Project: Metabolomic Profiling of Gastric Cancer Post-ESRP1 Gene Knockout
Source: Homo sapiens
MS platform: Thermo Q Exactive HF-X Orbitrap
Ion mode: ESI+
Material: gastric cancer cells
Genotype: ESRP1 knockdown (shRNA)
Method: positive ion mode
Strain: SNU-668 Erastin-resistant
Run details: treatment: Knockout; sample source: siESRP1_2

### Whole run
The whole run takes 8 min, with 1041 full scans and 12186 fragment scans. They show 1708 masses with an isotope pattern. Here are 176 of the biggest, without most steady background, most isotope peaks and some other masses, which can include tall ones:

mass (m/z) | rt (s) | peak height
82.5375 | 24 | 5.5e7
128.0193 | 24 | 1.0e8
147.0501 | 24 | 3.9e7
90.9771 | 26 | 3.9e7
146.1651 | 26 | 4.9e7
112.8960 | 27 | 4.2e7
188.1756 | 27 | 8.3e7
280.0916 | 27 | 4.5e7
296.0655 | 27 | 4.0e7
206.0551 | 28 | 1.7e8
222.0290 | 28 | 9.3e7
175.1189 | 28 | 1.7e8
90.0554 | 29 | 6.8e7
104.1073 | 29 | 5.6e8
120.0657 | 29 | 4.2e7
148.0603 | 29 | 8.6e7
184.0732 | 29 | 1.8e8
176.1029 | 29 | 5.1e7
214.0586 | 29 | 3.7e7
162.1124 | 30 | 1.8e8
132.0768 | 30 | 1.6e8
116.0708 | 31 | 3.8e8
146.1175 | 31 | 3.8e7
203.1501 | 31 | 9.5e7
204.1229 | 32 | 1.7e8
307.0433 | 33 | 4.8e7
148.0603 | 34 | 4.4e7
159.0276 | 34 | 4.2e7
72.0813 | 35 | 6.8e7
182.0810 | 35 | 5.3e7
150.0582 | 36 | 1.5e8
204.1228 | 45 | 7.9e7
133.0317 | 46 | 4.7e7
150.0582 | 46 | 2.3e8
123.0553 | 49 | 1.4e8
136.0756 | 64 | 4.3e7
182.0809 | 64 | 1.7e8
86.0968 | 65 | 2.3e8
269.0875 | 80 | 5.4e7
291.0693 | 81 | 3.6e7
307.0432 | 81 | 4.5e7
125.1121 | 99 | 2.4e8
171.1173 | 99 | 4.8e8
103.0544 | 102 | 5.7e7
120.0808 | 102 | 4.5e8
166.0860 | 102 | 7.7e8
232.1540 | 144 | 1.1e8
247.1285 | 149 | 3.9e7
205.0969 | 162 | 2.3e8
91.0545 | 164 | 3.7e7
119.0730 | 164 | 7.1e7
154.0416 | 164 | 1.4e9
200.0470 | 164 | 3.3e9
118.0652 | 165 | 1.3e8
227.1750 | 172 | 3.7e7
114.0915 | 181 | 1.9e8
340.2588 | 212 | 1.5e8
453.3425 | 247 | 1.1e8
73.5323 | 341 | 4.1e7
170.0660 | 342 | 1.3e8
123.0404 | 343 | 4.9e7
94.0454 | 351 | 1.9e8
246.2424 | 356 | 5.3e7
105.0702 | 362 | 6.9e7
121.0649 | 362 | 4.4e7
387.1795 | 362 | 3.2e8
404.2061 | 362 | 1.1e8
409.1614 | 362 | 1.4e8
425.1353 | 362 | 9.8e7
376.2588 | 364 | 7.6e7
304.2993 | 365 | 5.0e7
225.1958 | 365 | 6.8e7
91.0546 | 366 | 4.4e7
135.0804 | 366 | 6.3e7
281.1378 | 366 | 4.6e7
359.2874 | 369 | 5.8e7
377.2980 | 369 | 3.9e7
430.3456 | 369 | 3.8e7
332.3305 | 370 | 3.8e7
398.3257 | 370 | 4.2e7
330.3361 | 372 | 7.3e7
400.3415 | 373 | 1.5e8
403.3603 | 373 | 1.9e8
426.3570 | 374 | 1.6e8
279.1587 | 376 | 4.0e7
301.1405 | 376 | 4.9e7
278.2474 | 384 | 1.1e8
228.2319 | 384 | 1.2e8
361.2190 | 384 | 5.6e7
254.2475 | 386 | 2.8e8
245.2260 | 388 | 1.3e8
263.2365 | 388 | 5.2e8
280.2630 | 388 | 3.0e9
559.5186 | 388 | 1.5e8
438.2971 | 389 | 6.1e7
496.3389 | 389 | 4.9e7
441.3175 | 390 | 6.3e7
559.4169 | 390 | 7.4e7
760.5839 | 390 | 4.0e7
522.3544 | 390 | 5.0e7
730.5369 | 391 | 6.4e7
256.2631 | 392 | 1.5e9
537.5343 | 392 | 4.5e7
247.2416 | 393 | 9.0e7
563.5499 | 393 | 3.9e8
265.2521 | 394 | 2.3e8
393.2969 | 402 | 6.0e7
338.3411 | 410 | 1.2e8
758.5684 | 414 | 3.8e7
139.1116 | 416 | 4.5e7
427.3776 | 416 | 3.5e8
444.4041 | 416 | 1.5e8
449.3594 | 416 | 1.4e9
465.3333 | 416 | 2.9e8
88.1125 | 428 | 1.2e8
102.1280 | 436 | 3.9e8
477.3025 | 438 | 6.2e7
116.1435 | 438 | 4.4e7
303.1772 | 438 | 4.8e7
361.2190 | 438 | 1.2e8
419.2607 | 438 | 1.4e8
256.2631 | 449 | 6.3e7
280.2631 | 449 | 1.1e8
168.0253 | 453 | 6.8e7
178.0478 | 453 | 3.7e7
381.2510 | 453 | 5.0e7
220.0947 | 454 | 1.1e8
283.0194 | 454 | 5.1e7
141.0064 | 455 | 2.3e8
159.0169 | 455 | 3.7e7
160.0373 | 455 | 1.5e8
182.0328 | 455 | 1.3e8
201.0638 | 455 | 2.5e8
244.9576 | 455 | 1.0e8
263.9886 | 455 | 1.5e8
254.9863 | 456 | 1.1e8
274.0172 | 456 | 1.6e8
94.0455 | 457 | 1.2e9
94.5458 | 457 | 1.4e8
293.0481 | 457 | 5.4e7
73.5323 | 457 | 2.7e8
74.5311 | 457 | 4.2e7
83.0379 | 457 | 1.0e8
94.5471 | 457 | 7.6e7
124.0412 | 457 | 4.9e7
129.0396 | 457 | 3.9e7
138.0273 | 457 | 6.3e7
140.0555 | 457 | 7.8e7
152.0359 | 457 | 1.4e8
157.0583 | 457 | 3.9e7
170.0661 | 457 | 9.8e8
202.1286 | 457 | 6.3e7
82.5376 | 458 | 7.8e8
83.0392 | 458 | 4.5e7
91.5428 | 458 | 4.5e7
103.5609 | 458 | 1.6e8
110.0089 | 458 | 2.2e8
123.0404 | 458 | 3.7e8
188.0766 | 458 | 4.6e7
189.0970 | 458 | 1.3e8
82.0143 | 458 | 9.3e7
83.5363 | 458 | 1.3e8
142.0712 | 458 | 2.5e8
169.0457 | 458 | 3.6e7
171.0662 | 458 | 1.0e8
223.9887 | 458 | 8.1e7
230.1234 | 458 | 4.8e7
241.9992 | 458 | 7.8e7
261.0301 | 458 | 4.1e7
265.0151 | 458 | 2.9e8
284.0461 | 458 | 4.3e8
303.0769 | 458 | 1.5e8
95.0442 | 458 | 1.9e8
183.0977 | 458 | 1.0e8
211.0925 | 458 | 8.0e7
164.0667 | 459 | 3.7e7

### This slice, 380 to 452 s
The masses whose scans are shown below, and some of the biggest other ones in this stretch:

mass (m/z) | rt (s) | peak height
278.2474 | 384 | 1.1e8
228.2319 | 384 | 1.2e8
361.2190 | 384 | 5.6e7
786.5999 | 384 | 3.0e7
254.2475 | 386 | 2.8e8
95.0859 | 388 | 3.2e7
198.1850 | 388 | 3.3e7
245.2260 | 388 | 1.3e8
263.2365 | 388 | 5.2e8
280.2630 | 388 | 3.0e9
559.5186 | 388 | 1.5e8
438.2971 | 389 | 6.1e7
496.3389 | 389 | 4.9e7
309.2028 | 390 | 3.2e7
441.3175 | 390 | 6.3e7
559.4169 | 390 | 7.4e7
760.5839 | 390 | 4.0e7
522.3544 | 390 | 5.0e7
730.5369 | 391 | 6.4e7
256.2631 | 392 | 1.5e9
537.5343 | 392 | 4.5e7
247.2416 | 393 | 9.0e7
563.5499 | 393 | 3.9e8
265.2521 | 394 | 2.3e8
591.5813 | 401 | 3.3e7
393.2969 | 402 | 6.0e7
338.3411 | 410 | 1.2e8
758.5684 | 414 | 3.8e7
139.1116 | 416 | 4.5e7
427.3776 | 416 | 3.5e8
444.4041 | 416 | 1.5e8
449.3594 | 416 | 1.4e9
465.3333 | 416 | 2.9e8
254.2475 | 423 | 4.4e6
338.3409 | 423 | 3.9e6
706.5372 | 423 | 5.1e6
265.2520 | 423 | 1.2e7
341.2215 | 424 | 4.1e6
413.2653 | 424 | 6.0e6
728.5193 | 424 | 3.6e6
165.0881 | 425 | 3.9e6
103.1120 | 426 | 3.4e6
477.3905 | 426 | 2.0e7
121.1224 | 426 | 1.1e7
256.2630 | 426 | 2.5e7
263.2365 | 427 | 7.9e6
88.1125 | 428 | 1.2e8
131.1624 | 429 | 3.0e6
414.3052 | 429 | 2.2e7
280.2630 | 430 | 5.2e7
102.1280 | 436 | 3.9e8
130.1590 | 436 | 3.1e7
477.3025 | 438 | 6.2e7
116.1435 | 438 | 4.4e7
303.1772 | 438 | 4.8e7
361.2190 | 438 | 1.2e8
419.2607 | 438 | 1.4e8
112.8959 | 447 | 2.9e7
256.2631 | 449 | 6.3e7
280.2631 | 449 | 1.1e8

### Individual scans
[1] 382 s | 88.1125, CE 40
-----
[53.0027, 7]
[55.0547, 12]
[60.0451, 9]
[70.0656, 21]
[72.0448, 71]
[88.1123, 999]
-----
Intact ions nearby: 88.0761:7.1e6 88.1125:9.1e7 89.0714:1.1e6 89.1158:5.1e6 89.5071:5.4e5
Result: No formula scored well. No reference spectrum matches.

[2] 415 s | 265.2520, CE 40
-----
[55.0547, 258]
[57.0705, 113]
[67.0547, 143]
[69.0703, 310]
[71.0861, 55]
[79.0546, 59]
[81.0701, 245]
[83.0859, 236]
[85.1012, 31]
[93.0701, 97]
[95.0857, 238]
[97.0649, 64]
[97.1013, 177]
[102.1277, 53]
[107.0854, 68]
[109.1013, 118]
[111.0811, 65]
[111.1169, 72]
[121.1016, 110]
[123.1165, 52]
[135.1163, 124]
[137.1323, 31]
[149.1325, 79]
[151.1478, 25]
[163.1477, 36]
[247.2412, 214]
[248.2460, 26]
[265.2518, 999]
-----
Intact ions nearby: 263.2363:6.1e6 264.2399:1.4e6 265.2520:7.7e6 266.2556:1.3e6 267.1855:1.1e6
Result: The ion is C18H33O+. (p = 1.00). Likely class: Fatty Acyls.
Annotated peaks:
55.0547: C4H7+
57.0705: C4H9+
67.0547: C5H7+
69.0703: C5H9+
71.0861: C5H11+
79.0546: C6H7+
81.0701: C6H9+
83.0859: C6H11+
85.1012: C6H13+
93.0701: C7H9+
95.0857: C7H11+
97.0649: C6H9O+
97.1013: C7H13+
107.0854: C8H11+
109.1013: C8H13+
111.0811: C7H11O+
111.1169: C8H15+
121.1016: C9H13+
123.1165: C9H15+
135.1163: C10H15+
137.1323: C10H17+
149.1325: C11H17+
151.1478: C11H19+
163.1477: C12H19+
265.2518: C18H33O+ precursor

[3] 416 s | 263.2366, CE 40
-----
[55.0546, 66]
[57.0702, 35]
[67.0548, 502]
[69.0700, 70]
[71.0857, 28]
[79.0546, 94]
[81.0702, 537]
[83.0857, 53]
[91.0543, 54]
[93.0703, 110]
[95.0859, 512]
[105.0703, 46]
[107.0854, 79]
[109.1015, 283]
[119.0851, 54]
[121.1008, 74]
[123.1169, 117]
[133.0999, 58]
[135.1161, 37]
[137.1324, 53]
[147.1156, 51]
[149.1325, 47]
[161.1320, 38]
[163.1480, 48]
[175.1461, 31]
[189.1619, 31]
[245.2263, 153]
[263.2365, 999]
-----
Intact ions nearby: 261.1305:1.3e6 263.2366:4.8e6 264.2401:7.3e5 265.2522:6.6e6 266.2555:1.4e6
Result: The ion is C18H31O+. (p = 1.00). Likely class: Fatty Acyls.
Annotated peaks:
55.0546: C4H7+
57.0702: C4H9+
67.0548: C5H7+
69.0700: C5H9+
71.0857: C5H11+
79.0546: C6H7+
81.0702: C6H9+
83.0857: C6H11+
91.0543: C7H7+
93.0703: C7H9+
95.0859: C7H11+
105.0703: C8H9+
107.0854: C8H11+
109.1015: C8H13+
119.0851: C9H11+
121.1008: C9H13+
123.1169: C9H15+
135.1161: C10H15+
137.1324: C10H17+
149.1325: C11H17+
161.1320: C12H17+
163.1480: C12H19+
245.2263: C18H29+ (H2O lost)
263.2365: C18H31O+ precursor

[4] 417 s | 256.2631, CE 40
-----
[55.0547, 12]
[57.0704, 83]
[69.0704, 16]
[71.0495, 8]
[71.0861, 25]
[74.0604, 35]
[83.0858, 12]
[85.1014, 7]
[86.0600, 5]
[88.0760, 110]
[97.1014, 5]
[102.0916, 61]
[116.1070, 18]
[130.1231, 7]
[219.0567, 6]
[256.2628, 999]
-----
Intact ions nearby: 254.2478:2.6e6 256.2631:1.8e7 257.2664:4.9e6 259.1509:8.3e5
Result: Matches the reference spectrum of Palmitamide. Formula C16H33NO, ion [M+H]+, structure CCCCCCCCCCCCCCCC(N)=O. Chain, branch and double-bond positions are not determined. Compound class: Lipids and lipid-like molecules / Fatty Acyls.
Annotated peaks:
55.0547: C4H7+
57.0704: C4H9+
69.0704: C5H9+
71.0495: C4H7O+
71.0861: C5H11+
74.0604: C3H8NO+
83.0858: C6H11+
85.1014: C6H13+
86.0600: C4H8NO+
88.0760: C4H10NO+
97.1014: C7H13+
102.0916: C5H12NO+
116.1070: C6H14NO+
130.1231: C7H16NO+
256.2628: C16H34NO+ precursor

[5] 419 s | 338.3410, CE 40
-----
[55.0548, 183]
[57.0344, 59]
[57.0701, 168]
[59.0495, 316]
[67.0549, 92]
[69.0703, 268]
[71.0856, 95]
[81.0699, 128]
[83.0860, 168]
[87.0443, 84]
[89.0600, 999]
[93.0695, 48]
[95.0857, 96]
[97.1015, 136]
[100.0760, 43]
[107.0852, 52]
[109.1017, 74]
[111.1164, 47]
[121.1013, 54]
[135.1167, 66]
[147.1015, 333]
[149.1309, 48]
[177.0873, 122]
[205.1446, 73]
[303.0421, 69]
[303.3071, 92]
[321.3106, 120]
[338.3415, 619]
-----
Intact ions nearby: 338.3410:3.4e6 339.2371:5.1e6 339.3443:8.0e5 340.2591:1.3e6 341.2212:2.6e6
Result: The ion is C22H44NO+.

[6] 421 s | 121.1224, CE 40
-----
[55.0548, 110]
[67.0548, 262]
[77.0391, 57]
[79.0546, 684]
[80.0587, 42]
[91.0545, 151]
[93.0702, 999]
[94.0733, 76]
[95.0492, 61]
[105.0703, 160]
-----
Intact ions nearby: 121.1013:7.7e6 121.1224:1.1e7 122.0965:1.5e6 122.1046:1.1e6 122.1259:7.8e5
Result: No formula scored well. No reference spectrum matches.

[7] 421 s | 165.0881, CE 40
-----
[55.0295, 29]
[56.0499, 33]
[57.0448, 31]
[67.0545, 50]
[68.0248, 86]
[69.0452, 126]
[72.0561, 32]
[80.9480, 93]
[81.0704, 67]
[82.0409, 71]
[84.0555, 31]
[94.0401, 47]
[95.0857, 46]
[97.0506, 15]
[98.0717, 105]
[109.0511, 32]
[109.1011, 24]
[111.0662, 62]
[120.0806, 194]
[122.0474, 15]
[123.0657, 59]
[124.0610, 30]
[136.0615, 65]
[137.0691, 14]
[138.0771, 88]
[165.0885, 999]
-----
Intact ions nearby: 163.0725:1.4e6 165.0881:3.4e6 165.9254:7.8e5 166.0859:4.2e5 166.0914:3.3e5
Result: Tentative composition C6H9N6+. This spectrum alone may not be enough to confirm it. (p = 0.83).
Annotated peaks:
55.0295: C2H3N2+
56.0499: C3H6N+
57.0448: C2H5N2+
69.0452: C3H5N2+ (C3H4N4 lost)
82.0409: C3H4N3+ (C3H5N3 lost)
84.0555: C3H6N3+ (C3H3N3 lost)
94.0401: C4H4N3+ (C2H5N3 lost)
98.0717: C4H8N3+ (C2HN3 lost)
109.0511: C4H5N4+ (C2H4N2 lost)
111.0662: C4H7N4+ (C2H2N2 lost)
123.0657: C5H7N4+ (CH2N2 lost)
136.0615: C5H6N5+ (CH3N lost)
138.0771: C5H8N5+ (HCN lost)
165.0885: C6H9N6+ precursor

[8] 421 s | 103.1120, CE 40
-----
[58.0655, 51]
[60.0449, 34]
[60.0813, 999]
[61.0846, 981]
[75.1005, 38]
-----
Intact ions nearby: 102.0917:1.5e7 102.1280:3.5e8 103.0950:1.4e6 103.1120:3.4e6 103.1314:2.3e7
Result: Small ions: 60.0813 C3H10N+, 58.0655 C3H8N+. No formula scored well. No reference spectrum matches. The spectrum may be mixed.

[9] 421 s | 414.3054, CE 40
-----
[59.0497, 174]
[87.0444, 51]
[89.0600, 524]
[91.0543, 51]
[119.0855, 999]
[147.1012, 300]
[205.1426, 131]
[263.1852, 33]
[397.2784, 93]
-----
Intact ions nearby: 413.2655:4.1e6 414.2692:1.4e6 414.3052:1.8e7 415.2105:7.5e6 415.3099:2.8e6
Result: C19H44NO8+; most likely C19H40O8 as [M+NH4]+. No structure assigned. (p = 0.77).
Annotated peaks:
59.0497: C3H7O+
87.0444: C4H7O2+
89.0600: C4H9O2+
91.0543: C7H7+
119.0855: C9H11+
147.1012: C7H15O3+

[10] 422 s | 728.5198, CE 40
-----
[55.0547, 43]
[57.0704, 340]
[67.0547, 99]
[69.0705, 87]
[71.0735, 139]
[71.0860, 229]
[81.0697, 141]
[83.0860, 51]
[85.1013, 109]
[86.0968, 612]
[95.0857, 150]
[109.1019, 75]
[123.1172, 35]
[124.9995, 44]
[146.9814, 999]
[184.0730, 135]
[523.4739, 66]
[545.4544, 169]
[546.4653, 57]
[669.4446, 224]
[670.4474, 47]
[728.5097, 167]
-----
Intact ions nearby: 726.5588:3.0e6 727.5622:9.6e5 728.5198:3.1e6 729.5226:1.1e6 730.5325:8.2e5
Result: C38H76NNaO8P+; most likely C38H76NO8P as [M+Na]+. No structure assigned. (p = 0.74). Likely class: Glycerophospholipids.
Annotated peaks:
55.0547: C4H7+
57.0704: C4H9+
67.0547: C5H7+
69.0705: C5H9+
71.0860: C5H11+
81.0697: C6H9+
83.0860: C6H11+
85.1013: C6H13+
86.0968: C5H12N+
95.0857: C7H11+
109.1019: C8H13+
146.9814: C2H5NaO4P+
523.4739: C33H63O4+
545.4544: C33H62NaO4+

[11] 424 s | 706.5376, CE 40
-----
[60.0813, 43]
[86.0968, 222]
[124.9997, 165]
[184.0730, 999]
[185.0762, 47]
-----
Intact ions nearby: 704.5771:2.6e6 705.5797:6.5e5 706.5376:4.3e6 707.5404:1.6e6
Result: Appears at about the same time as scan 10, and together they fit one molecule, C38H76NO8P, as [M+Na]+ there and [M+H]+ here. phosphatidylcholine; PC 30:0; C38H76NO8P; [M+H]+.
Annotated peaks:
60.0813: C3H10N+
86.0968: C5H12N+
124.9997: C2H6O4P+
184.0730: C5H15NO4P+

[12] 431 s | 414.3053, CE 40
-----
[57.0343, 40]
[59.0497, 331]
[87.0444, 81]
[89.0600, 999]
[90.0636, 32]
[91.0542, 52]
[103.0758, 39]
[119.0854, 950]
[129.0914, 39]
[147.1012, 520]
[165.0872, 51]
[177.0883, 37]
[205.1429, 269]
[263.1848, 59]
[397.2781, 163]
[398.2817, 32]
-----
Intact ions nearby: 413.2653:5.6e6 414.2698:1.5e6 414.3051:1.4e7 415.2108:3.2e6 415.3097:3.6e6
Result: C19H44NO8+; most likely C19H40O8 as [M+NH4]+. No structure assigned. (p = 0.77).
Annotated peaks:
59.0497: C3H7O+
87.0444: C4H7O2+
89.0600: C4H9O2+
91.0542: C7H7+
119.0854: C9H11+
147.1012: C7H15O3+
205.1429: C10H21O4+

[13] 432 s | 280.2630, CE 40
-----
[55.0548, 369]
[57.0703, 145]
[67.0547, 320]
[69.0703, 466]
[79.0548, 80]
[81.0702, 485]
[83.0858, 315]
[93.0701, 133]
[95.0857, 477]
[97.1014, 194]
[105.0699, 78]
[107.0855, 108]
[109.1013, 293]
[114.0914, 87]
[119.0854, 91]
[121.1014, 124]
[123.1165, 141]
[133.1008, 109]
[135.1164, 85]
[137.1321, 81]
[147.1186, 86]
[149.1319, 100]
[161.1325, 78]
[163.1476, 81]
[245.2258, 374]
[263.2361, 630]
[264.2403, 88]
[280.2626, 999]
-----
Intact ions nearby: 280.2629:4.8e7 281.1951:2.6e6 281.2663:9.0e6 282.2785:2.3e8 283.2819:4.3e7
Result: The ion is C18H34NO+. (p = 1.00). Likely class: Fatty Acyls.
Annotated peaks:
55.0548: C4H7+
57.0703: C4H9+
67.0547: C5H7+
69.0703: C5H9+
79.0548: C6H7+
81.0702: C6H9+
83.0858: C6H11+
93.0701: C7H9+
95.0857: C7H11+
97.1014: C7H13+
105.0699: C8H9+
107.0855: C8H11+
109.1013: C8H13+
114.0914: C6H12NO+
119.0854: C9H11+
121.1014: C9H13+
123.1165: C9H15+
133.1008: C10H13+
135.1164: C10H15+
137.1321: C10H17+
149.1319: C11H17+
163.1476: C12H19+
245.2258: C18H29+ (H2O + NH3 lost)
280.2626: C18H34NO+ precursor

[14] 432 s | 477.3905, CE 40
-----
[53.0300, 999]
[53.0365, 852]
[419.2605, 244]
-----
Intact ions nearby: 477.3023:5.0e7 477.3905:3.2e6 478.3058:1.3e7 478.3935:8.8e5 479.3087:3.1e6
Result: The ion is C28H54NaO4+. This ion alone may not settle the call. The spectrum may be mixed.

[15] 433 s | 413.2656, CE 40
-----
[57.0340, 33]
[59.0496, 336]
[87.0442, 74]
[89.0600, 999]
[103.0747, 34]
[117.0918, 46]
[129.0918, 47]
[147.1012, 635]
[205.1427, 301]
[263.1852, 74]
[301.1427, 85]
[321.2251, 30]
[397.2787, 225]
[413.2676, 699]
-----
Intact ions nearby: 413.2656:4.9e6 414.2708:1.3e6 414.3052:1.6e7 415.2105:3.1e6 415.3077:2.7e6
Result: Formula candidates: C19H42O7P+ 0.55. Top candidate: [M+H]+ of C19H41O7P. Under C19H42O7P+: peaks explained: 147.1012 C7H15O3+, 129.0918 C7H13O2+, 117.0918 C6H13O2+, 89.0600 C4H9O2+, 87.0442 C4H7O2+, 59.0496 C3H7O+. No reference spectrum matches.

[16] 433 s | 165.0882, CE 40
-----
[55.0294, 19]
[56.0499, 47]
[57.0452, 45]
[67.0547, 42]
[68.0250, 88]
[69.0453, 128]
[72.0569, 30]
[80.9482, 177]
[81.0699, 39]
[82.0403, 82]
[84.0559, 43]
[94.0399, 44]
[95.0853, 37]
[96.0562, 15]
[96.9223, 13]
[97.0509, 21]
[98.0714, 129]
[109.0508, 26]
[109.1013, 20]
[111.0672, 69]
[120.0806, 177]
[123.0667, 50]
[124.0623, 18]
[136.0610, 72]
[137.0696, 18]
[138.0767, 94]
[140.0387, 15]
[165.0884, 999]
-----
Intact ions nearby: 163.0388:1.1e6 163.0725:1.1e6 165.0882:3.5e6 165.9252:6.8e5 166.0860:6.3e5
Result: Tentative composition C6H9N6+. This spectrum alone may not be enough to confirm it. (p = 0.83).
Annotated peaks:
55.0294: C2H3N2+
56.0499: C3H6N+
57.0452: C2H5N2+
69.0453: C3H5N2+ (C3H4N4 lost)
82.0403: C3H4N3+ (C3H5N3 lost)
84.0559: C3H6N3+ (C3H3N3 lost)
94.0399: C4H4N3+ (C2H5N3 lost)
96.0562: C4H6N3+ (C2H3N3 lost)
98.0714: C4H8N3+ (C2HN3 lost)
109.0508: C4H5N4+ (C2H4N2 lost)
111.0672: C4H7N4+ (C2H2N2 lost)
123.0667: C5H7N4+ (CH2N2 lost)
136.0610: C5H6N5+ (CH3N lost)
137.0696: C5H7N5+•
138.0767: C5H8N5+ (HCN lost)
165.0884: C6H9N6+ precursor

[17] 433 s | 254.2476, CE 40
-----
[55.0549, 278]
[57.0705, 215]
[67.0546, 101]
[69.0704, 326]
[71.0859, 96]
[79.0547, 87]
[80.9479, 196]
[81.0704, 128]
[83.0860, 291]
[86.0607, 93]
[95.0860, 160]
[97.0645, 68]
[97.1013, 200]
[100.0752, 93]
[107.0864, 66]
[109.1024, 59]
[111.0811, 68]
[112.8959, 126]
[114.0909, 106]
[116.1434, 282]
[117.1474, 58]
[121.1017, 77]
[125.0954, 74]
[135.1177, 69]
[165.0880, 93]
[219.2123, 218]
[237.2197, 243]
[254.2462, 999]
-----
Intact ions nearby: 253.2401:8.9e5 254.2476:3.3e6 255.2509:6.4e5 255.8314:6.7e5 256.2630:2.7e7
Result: Neutral losses: H2O + NH3 to 219.2123. Formula candidates: C16H32NO+ 0.79. Under C16H32NO+: peaks explained: 135.1177 C10H15+, 125.0954 C8H13O+, 121.1017 C9H13+, 116.1434 C7H18N+, 114.0909 C6H12NO+, 111.0811 C7H11O+, 107.0864 C8H11+, 100.0752 C5H10NO+, 97.1013 C7H13+, 97.0645 C6H9O+, 95.0860 C7H11+, 86.0607 C4H8NO+, 83.0860 C6H11+, 81.0704 C6H9+, 79.0547 C6H7+, 71.0859 C5H11+, 69.0704 C5H9+, 67.0546 C5H7+, 57.0705 C4H9+, 55.0549 C4H7+. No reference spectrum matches.

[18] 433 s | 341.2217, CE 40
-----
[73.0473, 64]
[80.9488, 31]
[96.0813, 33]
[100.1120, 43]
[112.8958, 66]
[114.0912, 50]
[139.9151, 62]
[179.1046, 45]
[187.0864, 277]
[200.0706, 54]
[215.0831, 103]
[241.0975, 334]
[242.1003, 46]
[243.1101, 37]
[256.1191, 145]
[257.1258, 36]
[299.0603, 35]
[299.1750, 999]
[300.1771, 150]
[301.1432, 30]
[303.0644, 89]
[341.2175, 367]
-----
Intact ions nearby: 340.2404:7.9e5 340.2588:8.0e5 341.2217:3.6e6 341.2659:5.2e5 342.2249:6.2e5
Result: Neutral losses: C3H6 to 299.1750. Formula candidates: C21H29N2O2+ 0.61. Under C21H29N2O2+: fragment formulas: 299.1750 C18H23N2O2+, 241.0975 C14H13N2O2+, 200.0706 C12H10NO2+, 187.0864 C11H11N2O+, 114.0912 C6H12NO+, 100.1120 C6H14N+. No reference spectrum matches.

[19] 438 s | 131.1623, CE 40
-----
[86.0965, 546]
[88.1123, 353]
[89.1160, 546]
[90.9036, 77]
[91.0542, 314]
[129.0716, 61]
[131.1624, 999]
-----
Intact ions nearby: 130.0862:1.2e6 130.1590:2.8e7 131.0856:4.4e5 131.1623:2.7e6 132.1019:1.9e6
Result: The ion is C8H20N+. The selected precursor is its M+1 isotope peak.

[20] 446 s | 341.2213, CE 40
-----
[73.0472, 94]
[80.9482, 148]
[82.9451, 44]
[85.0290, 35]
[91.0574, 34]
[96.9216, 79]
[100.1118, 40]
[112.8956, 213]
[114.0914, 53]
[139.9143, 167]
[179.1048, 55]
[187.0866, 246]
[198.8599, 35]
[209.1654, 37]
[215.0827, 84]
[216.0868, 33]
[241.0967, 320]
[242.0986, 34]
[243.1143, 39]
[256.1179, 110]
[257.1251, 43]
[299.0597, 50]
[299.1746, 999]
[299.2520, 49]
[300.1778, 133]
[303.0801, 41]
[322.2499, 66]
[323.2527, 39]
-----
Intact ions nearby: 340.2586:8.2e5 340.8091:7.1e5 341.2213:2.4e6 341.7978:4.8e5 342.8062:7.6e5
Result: Neutral losses: C3H6 to 299.1746. Small ions: 114.0914 C6H12NO+. No formula scored well. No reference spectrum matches.

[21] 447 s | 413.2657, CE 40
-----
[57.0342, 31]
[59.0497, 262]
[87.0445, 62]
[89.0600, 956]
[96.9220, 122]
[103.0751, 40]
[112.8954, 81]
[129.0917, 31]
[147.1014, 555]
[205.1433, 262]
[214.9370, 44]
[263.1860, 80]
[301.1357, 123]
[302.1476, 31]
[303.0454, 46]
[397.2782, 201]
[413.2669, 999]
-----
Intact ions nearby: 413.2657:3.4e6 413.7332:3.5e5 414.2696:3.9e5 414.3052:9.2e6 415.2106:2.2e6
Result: Small ions: 147.1014 C7H15O3+, 89.0600 C4H9O2+, 87.0445 C4H7O2+, 59.0497 C3H7O+. Formula candidates: C24H38NaO4+ 0.32. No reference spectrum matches.

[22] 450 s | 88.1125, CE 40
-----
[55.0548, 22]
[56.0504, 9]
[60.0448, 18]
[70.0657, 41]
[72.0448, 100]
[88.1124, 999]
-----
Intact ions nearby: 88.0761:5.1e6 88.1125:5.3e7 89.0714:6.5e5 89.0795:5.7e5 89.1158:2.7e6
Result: No formula scored well. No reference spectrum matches.

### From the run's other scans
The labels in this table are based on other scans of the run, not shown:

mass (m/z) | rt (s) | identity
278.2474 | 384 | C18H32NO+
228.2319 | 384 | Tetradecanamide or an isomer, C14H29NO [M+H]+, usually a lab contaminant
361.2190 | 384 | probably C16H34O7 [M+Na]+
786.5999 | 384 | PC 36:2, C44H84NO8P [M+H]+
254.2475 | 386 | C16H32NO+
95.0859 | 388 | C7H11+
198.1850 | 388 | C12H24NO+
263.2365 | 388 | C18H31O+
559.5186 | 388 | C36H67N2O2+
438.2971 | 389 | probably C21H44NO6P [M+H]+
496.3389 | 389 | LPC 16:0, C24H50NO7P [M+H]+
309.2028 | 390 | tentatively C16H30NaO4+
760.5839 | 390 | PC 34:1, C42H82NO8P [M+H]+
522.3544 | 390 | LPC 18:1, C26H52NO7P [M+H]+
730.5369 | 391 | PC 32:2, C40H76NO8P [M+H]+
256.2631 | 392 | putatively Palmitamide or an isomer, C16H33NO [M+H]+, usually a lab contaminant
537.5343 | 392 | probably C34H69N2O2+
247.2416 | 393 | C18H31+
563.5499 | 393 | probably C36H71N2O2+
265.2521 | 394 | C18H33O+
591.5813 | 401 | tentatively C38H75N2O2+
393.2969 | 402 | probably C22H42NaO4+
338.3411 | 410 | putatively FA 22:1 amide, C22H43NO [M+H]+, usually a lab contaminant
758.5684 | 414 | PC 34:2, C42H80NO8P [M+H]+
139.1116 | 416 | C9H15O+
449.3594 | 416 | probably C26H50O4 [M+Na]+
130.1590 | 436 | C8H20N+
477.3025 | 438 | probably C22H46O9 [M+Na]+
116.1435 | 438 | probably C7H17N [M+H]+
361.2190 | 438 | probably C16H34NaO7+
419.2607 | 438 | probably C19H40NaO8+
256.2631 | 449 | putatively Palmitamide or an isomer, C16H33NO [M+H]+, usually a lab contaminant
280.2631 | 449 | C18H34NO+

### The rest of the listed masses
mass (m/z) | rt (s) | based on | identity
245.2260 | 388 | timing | probably [M+H-H2O]+ of the molecule that gives 263.2365 (C18H30O)
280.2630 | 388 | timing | probably [M+NH4]+ of the molecule that gives 263.2365 (C18H30O)
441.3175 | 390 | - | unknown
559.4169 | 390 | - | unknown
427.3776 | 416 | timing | probably [M+H]+ of the molecule that gives 449.3594 (C26H50O4)
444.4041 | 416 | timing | probably [M+NH4]+ of the molecule that gives 449.3594 (C26H50O4)
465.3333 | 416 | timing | probably [M+K]+ of the molecule that gives 449.3594 (C26H50O4)
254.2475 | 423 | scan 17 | unknown
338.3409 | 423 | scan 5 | probably C22H44NO+
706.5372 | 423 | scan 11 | PC 30:0, C38H76NO8P [M+H]+
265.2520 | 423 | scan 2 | C18H33O+
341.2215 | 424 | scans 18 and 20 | unknown
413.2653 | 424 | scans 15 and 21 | unknown
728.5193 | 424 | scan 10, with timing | probably [M+Na]+ of the molecule that gives 706.5372 (PC 30:0)
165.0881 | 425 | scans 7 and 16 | tentatively C6H9N6+
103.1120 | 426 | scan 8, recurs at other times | unknown (perhaps background, or a peak's tail)
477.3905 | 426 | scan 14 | probably C28H54NaO4+ (the spectrum may be mixed)
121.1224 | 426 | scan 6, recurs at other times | unknown (perhaps background, or a peak's tail)
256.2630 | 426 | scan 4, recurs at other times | putatively Palmitamide or an isomer, C16H33NO [M+H]+, usually a lab contaminant (perhaps background, or a peak's tail)
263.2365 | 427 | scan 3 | C18H31O+
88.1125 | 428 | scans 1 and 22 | unknown
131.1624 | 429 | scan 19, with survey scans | probably an isotope peak of 130.1590
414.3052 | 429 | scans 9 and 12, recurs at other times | probably C19H40O8 [M+NH4]+ (perhaps background, or a peak's tail)
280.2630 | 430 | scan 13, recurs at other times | C18H34NO+ (perhaps background, or a peak's tail)
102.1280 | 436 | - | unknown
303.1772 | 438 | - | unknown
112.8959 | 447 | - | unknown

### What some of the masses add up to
- At 388 s, 3 masses probably come from one molecule, C18H30O: 263.2365 [M+H]+, 280.2630 [M+NH4]+ and 245.2260 [M+H-H2O]+.
- At 416 s, 4 masses probably come from one molecule, C26H50O4: 449.3594 [M+Na]+, 427.3776 [M+H]+, 444.4041 [M+NH4]+ and 465.3333 [M+K]+.
- At 423 s, 2 masses probably come from one molecule, PC 30:0 (C38H76NO8P): 706.5372 [M+H]+ and 728.5193 [M+Na]+.